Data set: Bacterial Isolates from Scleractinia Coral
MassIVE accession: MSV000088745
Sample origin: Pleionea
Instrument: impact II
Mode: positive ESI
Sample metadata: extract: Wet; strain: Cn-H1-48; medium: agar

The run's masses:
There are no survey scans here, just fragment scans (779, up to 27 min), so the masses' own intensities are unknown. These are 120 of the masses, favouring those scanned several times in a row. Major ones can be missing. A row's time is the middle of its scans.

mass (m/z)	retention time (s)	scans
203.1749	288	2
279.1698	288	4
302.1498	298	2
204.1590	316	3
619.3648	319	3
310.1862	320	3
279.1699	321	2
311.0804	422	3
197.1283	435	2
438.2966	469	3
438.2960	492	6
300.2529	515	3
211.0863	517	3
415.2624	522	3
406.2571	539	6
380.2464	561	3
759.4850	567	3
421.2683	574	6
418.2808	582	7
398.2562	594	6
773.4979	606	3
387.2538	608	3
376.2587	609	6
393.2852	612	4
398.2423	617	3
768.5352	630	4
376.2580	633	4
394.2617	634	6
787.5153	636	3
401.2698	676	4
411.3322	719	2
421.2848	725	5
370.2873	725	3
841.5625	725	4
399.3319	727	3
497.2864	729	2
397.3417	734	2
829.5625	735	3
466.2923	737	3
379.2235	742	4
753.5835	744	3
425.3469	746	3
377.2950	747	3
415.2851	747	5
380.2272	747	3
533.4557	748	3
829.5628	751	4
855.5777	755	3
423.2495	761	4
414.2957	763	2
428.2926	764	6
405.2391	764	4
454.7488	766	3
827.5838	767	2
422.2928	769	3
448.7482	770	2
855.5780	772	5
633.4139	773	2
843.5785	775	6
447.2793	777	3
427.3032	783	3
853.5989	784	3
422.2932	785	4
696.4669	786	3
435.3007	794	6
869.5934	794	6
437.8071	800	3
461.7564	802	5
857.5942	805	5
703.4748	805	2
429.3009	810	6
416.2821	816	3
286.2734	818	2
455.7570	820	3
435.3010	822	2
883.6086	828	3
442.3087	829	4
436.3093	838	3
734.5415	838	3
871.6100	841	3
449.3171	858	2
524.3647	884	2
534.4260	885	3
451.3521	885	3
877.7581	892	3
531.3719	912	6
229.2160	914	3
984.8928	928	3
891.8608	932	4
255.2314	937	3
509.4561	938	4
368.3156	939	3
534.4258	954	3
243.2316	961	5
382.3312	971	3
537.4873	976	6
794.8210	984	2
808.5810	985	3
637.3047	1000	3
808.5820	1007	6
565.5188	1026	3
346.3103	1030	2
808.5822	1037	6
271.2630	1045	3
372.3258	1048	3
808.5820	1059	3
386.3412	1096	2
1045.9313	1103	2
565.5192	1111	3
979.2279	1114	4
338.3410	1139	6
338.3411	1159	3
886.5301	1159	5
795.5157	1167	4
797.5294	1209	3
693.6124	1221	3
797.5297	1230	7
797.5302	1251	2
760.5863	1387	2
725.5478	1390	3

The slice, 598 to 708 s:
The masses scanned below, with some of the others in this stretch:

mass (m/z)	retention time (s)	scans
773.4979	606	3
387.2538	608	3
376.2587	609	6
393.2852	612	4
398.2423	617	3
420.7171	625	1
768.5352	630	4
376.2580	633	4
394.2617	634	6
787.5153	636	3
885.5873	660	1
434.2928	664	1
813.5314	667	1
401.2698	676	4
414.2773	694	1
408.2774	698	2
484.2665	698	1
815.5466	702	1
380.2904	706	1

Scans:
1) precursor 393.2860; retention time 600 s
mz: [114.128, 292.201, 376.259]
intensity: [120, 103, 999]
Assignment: Ion C21H37N4O3+, likely [M+H]+ of C21H36N4O3; structure open.
Fragment ions:
114.128 C7H16N+
292.201 C16H26N3O2+
376.259 C21H34N3O3+ (NH3 lost)

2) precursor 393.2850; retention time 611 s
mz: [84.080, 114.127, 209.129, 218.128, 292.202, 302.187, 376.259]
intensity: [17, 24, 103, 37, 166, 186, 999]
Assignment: [M+NH4]+ of C21H33N3O3; best candidate, uncertain: CC(C)(C)C(=O)Nc1cc(NC(=O)C(C)(C)C)cc(NC(=O)C(C)(C)C)c1. Likely class: Benzene and substituted derivatives.
Fragment ions:
209.129 C11H17N2O2+
292.202 C16H26N3O2+
302.187 C19H26O3+•
376.259 C21H34N3O3+ (NH3 lost)
Candidates for C21H33N3O3 [M+NH4]+, with the chance of each:
CC(C)(C)C(=O)Nc1cc(NC(=O)C(C)(C)C)cc(NC(=O)C(C)(C)C)c1 0.64
N-[3,5-bis(2-methylbutanoylamino)phenyl]-2-methylbutanamide, CCC(C)C(=O)Nc1cc(NC(=O)C(C)CC)cc(NC(=O)C(C)CC)c1 0.05
something else 0.31

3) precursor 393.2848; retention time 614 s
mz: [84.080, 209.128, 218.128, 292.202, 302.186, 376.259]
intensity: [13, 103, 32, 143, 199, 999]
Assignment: The ion is C21H37N4O3+. Likely class: Benzene and substituted derivatives.
Fragment ions:
209.128 C11H17N2O2+
292.202 C16H26N3O2+
302.186 C19H26O3+•
376.259 C21H34N3O3+ (NH3 lost)

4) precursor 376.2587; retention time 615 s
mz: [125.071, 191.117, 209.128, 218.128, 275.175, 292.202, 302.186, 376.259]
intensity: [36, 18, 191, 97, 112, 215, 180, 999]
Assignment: Appears at about the same time as scan 2, and the two masses fit one molecule, C21H33N3O3, as [M+NH4]+ there and [M+H]+ here. [M+H]+ of C21H33N3O3; best candidate, uncertain: CC(C)(C)C(=O)Nc1cc(NC(=O)C(C)(C)C)cc(NC(=O)C(C)(C)C)c1. Likely class: Benzene and substituted derivatives.
Fragment ions:
125.071 C6H9N2O+
191.117 C11H15N2O+
209.128 C11H17N2O2+
218.128 C12H16N3O+
275.175 C16H23N2O2+
292.202 C16H26N3O2+ (C5H8O lost)
302.186 C17H24N3O2+ (C4H10O lost)
376.259 C21H34N3O3+ precursor
Candidates for C21H33N3O3 [M+H]+, with the chance of each:
CC(C)(C)C(=O)Nc1cc(NC(=O)C(C)(C)C)cc(NC(=O)C(C)(C)C)c1 0.69
something else 0.31

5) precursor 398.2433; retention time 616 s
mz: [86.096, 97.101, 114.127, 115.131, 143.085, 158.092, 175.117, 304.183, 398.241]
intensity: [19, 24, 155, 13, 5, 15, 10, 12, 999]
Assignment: Elutes with scan 2, and the two masses fit one molecule, C21H33N3O3, as [M+NH4]+ there and [M+Na]+ here. [M+Na]+ of C21H33N3O3; best candidate, uncertain: CC(C)(C)C(=O)Nc1cc(NC(=O)C(C)(C)C)cc(NC(=O)C(C)(C)C)c1. This ion alone may not settle the call.
Fragment ions:
86.096 C5H12N+
97.101 C7H13+
114.127 C7H16N+
158.092 C6H12N3O2+
398.241 C21H33N3NaO3+ precursor

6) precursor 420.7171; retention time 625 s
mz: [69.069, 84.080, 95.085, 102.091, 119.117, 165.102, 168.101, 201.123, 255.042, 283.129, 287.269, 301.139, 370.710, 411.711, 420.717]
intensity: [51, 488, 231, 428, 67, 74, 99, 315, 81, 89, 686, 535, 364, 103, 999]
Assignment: Low-mass fragments fit 119.117 C5H15N2O+, 95.085 C7H11+, 84.080 C5H10N+. Formula: undetermined. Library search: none.

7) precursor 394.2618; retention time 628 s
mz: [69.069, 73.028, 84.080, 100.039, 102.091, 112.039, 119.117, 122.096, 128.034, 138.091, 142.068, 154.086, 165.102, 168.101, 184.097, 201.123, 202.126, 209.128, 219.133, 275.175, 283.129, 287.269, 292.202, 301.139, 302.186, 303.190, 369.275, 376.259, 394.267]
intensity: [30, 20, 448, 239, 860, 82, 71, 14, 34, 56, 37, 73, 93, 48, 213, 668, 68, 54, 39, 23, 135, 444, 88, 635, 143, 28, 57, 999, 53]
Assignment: Low-mass fragments fit 119.117 C5H15N2O+, 112.039 C5H6NO2+, 100.039 C4H6NO2+, 84.080 C5H10N+. Formula: undetermined. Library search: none.

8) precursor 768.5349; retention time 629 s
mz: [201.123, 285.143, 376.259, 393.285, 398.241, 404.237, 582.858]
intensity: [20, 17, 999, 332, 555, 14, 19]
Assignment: Ion C42H70N7O6+, likely [2M+NH4]+ of C21H33N3O3; structure open. This ion alone may not settle the call.
Fragment ions:
376.259 C21H34N3O3+
393.285 C21H37N4O3+
398.241 C18H32N5O5+

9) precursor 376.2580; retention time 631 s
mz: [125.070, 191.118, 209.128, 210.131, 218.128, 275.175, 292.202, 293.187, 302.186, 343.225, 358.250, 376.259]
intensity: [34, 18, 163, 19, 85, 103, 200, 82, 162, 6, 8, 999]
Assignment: Appears at about the same time as scan 8, and together they fit one molecule, C21H33N3O3, as [2M+NH4]+ there and [M+H]+ here. [M+H]+ of C21H33N3O3; best candidate, uncertain: CC(C)(C)C(=O)Nc1cc(NC(=O)C(C)(C)C)cc(NC(=O)C(C)(C)C)c1. Likely class: Benzene and substituted derivatives.
Fragment ions:
125.070 C6H9N2O+
191.118 C11H15N2O+
209.128 C11H17N2O2+
218.128 C12H16N3O+
275.175 C16H23N2O2+
292.202 C16H26N3O2+ (C5H8O lost)
293.187 C16H25N2O3+ (C5H9N lost)
302.186 C17H24N3O2+ (C4H10O lost)
358.250 C21H32N3O2+ (H2O lost)
376.259 C21H34N3O3+ precursor
Candidates for C21H33N3O3 [M+H]+, with the chance of each:
CC(C)(C)C(=O)Nc1cc(NC(=O)C(C)(C)C)cc(NC(=O)C(C)(C)C)c1 0.70
something else 0.30

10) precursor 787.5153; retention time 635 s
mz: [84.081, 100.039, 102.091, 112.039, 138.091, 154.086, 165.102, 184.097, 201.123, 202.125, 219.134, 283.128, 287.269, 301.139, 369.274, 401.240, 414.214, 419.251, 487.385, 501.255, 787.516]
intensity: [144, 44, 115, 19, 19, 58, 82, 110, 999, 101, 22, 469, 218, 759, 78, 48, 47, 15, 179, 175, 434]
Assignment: Tentative composition C38H71N6O11+.
Fragment ions:
84.081 C5H10N+
100.039 C4H6NO2+
102.091 C5H12NO+
154.086 C8H12NO2+
165.102 C9H13N2O+
184.097 C9H14NO3+
201.123 C9H17N2O3+
287.269 C16H35N2O2+
487.385 C25H51N4O5+
501.255 C22H37N4O9+
787.516 C38H71N6O11+ precursor

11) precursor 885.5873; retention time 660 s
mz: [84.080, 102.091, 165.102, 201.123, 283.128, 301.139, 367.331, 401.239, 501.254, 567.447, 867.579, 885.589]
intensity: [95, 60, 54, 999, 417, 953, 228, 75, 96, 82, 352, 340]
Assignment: Precursor loses H2O to 867.579. Low-mass fragments fit 84.080 C5H10N+. Formula: undetermined. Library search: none.

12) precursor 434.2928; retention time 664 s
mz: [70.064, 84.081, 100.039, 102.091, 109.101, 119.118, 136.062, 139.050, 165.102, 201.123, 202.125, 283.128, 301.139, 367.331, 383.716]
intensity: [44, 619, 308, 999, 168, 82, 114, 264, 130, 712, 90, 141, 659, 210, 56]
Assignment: Low-mass fragments fit 139.050 C6H7N2O2+, 119.118 C5H15N2O+, 109.101 C8H13+, 100.039 C4H6NO2+, 84.081 C5H10N+. Formula: undetermined. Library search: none.

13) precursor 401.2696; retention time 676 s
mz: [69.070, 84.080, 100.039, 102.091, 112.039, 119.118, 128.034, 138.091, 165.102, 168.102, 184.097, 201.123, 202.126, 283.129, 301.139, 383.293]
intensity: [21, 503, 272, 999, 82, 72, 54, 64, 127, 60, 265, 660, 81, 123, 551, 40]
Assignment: Low-mass fragments fit 128.034 C5H6NO3+, 119.118 C5H15N2O+, 112.039 C5H6NO2+, 100.039 C4H6NO2+, 84.080 C5H10N+. Formula: undetermined. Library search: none.

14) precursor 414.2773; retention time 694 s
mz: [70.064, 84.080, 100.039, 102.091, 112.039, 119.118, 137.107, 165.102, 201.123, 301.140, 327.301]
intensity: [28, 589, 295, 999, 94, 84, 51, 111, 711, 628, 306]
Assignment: Low-mass fragments fit 137.107 C8H13N2+, 119.118 C5H15N2O+, 112.039 C5H6NO2+, 100.039 C4H6NO2+, 84.080 C5H10N+. Formula: undetermined. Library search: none.

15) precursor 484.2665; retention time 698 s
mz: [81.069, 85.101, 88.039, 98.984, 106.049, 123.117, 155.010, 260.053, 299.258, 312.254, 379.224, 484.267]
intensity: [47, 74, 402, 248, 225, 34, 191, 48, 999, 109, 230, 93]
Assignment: Tentatively the lipid LPS 15:0 (C21H42NO9P, [M+H]+).
Fragment ions:
81.069 C6H9+
85.101 C6H13+
88.039 C3H6NO2+
98.984 H4O4P+
106.049 C3H8NO3+
155.010 C3H8O5P+
260.053 C6H15NO8P+
299.258 C18H35O3+
312.254 C18H34NO3+
379.224 C18H36O6P+
484.267 C21H43NO9P+ precursor

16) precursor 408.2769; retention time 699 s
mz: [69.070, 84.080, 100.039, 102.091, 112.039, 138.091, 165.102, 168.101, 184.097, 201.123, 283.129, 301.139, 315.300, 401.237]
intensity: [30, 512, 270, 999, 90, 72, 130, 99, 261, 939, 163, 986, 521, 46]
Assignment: Low-mass fragments fit 112.039 C5H6NO2+, 100.039 C4H6NO2+, 84.080 C5H10N+. Formula: undetermined. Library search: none.

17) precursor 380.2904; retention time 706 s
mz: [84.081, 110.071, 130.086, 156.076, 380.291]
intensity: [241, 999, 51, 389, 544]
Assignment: Ion C21H38N3O3+, likely [M+H]+ of C21H37N3O3; structure open. Likely class: Carboxylic acids and derivatives.
Fragment ions:
84.081 C5H10N+
110.071 C5H8N3+
130.086 C6H12NO2+
156.076 C6H10N3O2+
380.291 C21H38N3O3+ precursor

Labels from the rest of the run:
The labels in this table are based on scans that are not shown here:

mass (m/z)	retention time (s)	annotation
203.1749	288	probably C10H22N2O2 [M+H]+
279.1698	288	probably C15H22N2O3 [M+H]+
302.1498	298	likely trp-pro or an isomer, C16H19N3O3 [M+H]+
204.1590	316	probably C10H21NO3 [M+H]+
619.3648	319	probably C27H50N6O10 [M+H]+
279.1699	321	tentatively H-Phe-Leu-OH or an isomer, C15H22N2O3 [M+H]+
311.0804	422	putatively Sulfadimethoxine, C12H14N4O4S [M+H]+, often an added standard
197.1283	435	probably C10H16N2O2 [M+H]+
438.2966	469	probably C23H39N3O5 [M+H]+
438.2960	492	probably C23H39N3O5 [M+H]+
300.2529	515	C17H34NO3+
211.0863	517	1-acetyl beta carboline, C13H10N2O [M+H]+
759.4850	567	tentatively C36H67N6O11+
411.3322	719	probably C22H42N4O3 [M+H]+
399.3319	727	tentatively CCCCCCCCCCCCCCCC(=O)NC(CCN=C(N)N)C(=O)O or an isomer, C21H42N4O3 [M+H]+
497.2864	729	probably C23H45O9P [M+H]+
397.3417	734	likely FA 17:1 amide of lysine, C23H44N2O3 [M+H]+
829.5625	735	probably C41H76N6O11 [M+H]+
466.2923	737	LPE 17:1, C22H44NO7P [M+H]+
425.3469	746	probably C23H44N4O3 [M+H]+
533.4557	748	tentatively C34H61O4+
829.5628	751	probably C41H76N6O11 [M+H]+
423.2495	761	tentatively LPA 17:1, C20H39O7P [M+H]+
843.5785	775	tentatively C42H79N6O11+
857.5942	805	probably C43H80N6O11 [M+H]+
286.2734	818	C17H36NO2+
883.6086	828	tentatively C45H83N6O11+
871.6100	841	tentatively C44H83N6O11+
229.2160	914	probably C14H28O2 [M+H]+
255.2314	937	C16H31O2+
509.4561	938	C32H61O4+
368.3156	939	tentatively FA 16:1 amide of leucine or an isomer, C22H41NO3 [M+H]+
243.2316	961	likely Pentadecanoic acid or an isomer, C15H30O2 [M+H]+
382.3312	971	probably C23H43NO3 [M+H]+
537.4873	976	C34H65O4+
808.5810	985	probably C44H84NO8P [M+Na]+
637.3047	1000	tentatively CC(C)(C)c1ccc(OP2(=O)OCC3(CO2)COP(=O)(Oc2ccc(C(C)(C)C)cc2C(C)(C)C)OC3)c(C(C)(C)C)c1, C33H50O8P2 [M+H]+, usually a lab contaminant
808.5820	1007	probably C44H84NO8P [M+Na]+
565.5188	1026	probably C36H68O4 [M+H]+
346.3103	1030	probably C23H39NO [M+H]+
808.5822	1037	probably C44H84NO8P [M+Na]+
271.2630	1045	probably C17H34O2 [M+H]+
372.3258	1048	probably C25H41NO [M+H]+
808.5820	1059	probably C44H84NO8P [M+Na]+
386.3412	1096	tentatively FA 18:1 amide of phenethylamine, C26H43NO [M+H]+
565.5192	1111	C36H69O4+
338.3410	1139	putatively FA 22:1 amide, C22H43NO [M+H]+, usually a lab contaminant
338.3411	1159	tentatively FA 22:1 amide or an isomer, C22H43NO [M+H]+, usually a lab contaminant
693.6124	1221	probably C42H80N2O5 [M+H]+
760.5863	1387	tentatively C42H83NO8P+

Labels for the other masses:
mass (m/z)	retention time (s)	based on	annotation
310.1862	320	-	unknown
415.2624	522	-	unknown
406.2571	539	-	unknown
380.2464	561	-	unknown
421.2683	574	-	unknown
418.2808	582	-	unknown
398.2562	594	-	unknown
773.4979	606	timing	probably [2M+Na]+ of the molecule that gives 376.2587 (C21H33N3O3), usually a lab contaminant
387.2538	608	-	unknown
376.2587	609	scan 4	tentatively CC(C)(C)C(=O)Nc1cc(NC(=O)C(C)(C)C)cc(NC(=O)C(C)(C)C)c1, C21H33N3O3 [M+H]+, usually a lab contaminant
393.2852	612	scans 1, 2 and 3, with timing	probably [M+NH4]+ of the molecule that gives 376.2587 (C21H33N3O3), usually a lab contaminant
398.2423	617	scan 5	tentatively CC(C)(C)C(=O)Nc1cc(NC(=O)C(C)(C)C)cc(NC(=O)C(C)(C)C)c1, C21H33N3O3 [M+Na]+, usually a lab contaminant
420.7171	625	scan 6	unknown
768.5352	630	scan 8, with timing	probably [2M+NH4]+ of the molecule that gives 376.2580 (C21H33N3O3), usually a lab contaminant
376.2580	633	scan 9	tentatively CC(C)(C)C(=O)Nc1cc(NC(=O)C(C)(C)C)cc(NC(=O)C(C)(C)C)c1, C21H33N3O3 [M+H]+, usually a lab contaminant
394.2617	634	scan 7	unknown
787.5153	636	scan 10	tentatively C38H71N6O11+
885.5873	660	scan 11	unknown
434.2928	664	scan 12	unknown
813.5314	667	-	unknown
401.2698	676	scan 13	unknown
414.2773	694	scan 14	unknown
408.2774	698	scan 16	unknown
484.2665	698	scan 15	tentatively LPS 15:0, C21H42NO9P [M+H]+
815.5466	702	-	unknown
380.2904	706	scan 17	probably C21H37N3O3 [M+H]+
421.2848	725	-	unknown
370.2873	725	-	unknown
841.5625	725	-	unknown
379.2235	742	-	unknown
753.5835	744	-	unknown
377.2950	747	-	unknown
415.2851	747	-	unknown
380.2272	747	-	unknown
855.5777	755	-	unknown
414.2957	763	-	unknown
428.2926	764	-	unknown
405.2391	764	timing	probably [M+H-H2O]+ of the molecule that gives 423.2495 (tentatively LPA 17:1)
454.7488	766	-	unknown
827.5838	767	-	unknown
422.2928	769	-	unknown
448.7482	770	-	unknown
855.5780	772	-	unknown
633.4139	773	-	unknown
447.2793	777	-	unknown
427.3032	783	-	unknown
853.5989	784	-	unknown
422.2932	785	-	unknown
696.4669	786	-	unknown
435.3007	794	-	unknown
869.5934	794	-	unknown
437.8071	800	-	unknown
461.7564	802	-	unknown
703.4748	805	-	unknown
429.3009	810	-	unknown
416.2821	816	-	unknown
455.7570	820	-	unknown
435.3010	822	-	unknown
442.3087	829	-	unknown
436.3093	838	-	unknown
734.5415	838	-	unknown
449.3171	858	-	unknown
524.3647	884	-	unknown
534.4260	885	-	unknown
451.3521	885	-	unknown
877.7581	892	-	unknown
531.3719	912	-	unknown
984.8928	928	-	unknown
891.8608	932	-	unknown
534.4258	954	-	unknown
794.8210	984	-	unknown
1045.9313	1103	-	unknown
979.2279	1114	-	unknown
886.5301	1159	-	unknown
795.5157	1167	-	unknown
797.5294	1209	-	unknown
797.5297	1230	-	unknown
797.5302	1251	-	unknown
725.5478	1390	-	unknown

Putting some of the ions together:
- At 609 s, 3 masses probably come from one molecule, tentatively CC(C)(C)C(=O)Nc1cc(NC(=O)C(C)(C)C)cc(NC(=O)C(C)(C)C)c1 (C21H33N3O3), usually a lab contaminant: 376.2587 [M+H]+, 393.2852 [M+NH4]+ and 773.4979 [2M+Na]+.
- At 633 s, 2 masses probably come from one molecule, tentatively CC(C)(C)C(=O)Nc1cc(NC(=O)C(C)(C)C)cc(NC(=O)C(C)(C)C)c1 (C21H33N3O3), usually a lab contaminant: 376.2580 [M+H]+ and 768.5352 [2M+NH4]+.
- At 761 s, 2 masses probably come from one molecule, tentatively LPA 17:1 (C20H39O7P): 423.2495 [M+H]+ and 405.2391 [M+H-H2O]+.